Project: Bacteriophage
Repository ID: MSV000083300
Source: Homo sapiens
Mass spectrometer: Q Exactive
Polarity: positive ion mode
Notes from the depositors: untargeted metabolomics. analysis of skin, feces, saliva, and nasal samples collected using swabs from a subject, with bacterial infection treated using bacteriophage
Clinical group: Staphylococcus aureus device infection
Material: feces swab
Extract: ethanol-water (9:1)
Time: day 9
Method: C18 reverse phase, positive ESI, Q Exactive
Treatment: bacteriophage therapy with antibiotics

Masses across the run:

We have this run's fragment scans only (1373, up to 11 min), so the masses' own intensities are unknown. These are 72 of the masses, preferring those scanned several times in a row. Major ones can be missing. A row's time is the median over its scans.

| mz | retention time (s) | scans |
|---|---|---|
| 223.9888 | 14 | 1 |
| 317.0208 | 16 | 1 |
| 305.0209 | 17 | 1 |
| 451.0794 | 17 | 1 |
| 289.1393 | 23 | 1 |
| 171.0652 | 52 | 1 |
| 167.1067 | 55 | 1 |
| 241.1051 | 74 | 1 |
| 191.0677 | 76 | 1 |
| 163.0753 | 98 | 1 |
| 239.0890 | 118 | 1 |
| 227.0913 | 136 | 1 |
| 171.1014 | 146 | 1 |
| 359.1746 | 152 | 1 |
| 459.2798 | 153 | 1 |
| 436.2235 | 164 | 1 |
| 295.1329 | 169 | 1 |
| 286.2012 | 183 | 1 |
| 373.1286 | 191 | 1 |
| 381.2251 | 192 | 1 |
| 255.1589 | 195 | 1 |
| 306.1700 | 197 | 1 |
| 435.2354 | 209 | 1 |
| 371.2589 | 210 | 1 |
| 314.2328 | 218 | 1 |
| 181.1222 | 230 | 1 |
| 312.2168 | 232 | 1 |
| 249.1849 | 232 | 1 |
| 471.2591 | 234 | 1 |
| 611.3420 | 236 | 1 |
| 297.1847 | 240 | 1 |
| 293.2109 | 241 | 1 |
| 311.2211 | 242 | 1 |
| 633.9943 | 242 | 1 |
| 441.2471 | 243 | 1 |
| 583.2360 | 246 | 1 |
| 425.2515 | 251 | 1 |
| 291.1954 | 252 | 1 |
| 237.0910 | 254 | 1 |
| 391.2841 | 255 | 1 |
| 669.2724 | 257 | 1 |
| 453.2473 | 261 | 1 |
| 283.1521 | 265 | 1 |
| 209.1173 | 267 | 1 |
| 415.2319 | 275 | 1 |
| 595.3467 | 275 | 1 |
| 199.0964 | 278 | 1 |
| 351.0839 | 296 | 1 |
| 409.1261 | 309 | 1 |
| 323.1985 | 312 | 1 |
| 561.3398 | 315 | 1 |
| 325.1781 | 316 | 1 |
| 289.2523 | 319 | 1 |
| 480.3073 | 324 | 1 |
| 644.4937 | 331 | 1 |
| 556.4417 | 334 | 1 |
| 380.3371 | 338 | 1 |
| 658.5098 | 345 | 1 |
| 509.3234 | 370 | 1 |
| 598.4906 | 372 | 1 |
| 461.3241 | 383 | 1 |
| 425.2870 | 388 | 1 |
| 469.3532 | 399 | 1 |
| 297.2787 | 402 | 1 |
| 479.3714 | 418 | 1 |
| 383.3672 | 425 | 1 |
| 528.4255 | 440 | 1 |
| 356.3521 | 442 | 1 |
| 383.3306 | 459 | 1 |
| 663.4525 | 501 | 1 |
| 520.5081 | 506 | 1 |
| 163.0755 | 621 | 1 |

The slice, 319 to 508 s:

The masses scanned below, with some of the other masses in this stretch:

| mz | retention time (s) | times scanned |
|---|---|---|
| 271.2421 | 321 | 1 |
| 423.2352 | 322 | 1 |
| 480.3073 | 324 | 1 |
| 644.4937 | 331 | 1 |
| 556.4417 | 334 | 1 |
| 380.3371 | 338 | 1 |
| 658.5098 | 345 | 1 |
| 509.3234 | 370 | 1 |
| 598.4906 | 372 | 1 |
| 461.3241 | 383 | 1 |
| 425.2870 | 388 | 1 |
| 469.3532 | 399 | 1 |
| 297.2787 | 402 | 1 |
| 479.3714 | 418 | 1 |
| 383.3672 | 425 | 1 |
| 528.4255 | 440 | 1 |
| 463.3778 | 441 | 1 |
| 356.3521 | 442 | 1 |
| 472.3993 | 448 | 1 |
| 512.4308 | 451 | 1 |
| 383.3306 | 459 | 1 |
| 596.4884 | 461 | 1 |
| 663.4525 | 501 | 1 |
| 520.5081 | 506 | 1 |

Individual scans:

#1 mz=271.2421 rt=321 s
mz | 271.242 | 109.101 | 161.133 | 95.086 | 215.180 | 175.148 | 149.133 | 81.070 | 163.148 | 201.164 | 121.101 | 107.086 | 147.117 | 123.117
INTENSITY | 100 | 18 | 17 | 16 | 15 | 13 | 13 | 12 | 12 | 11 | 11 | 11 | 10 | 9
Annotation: The ion is C20H31+.

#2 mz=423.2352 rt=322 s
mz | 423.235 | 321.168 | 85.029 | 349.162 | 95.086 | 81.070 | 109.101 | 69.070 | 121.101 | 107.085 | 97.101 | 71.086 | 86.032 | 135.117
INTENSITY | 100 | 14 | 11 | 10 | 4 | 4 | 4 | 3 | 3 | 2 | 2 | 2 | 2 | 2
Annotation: The ion is C21H36NaO7+.

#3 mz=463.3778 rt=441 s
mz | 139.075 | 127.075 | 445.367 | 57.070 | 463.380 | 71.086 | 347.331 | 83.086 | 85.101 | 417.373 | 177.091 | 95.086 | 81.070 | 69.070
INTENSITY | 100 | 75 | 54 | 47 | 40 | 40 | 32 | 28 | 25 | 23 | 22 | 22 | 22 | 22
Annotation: The ion is C29H51O4+.

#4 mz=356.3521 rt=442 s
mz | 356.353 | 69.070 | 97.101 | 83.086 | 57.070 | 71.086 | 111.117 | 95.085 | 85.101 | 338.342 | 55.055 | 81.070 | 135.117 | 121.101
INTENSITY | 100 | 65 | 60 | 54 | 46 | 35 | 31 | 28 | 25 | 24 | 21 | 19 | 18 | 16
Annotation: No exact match. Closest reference: FA 22:1 ([M+H]+ 339.3258), shifted by +17.0265 (+H3N). Ion formula C22H46NO2+. Probably ammonia added, most simply the ammonium adduct of the same compound; the site is not known. The link is tentative.

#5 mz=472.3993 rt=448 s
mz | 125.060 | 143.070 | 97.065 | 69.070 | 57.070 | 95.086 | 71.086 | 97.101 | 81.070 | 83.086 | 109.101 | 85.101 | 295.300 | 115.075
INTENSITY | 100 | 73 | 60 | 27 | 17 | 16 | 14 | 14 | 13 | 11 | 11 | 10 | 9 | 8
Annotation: Ion C27H54NO5+, likely [M+NH4]+ of C27H50O5; structure open.

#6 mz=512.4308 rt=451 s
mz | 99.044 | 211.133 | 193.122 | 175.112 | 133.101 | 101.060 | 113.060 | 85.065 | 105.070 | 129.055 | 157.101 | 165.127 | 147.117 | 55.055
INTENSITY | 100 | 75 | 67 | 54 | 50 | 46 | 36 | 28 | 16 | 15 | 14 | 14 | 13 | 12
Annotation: Tentative composition C30H58NO5+.

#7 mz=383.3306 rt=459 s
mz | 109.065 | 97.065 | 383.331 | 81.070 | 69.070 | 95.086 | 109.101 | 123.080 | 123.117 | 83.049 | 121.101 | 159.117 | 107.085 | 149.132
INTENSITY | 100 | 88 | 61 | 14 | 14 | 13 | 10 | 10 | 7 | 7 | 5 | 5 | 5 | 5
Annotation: The ion is C27H43O+.

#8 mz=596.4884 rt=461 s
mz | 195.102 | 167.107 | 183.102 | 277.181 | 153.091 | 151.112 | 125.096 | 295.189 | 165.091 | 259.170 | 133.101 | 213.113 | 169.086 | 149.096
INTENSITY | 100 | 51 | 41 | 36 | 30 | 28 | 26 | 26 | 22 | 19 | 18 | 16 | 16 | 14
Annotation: Ion C35H66NO6+, likely [M+NH4]+ of C35H62O6; structure open.

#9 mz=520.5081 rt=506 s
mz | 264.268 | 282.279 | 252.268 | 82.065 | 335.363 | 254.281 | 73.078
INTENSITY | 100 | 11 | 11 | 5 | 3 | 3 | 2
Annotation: Assigned ions: 282.279 C18H36NO+, 264.268 C18H34N+, 252.268 C17H34N+, 82.065 C5H8N+. Level 3: Cer 18:1;O2/16:0 | C34H67NO3 | [M+H-H2O]+. Double-bond positions are not determined.

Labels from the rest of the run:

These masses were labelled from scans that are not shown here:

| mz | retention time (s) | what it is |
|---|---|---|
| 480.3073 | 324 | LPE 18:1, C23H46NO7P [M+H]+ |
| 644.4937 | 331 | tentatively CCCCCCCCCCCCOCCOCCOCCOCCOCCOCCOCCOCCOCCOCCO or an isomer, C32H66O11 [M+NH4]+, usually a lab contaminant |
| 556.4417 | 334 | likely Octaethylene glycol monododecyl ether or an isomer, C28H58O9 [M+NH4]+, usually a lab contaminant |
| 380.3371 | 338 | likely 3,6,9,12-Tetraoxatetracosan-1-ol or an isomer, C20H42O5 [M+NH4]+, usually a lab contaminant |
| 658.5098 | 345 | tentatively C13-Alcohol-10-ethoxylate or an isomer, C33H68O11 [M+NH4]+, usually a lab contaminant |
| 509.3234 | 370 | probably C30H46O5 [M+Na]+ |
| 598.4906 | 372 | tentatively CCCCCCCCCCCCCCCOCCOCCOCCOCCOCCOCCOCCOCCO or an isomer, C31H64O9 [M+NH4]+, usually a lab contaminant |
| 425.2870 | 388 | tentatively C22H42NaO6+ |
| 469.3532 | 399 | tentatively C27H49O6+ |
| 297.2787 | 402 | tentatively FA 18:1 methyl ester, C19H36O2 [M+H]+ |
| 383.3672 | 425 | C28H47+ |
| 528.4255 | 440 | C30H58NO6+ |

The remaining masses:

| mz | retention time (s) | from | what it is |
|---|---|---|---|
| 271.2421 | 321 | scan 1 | C20H31+ |
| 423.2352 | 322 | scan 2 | C21H36NaO7+ |
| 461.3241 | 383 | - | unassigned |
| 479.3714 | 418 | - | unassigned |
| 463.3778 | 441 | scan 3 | C29H51O4+ |
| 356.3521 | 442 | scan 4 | C22H46NO2+ |
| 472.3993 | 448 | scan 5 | probably C27H50O5 [M+NH4]+ |
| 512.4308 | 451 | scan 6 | tentatively C30H58NO5+ |
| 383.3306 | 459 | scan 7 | C27H43O+ |
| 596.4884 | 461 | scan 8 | probably C35H62O6 [M+NH4]+ |
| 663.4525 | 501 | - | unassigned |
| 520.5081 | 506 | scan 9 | Cer 18:1;O2/16:0, C34H67NO3 [M+H-H2O]+ |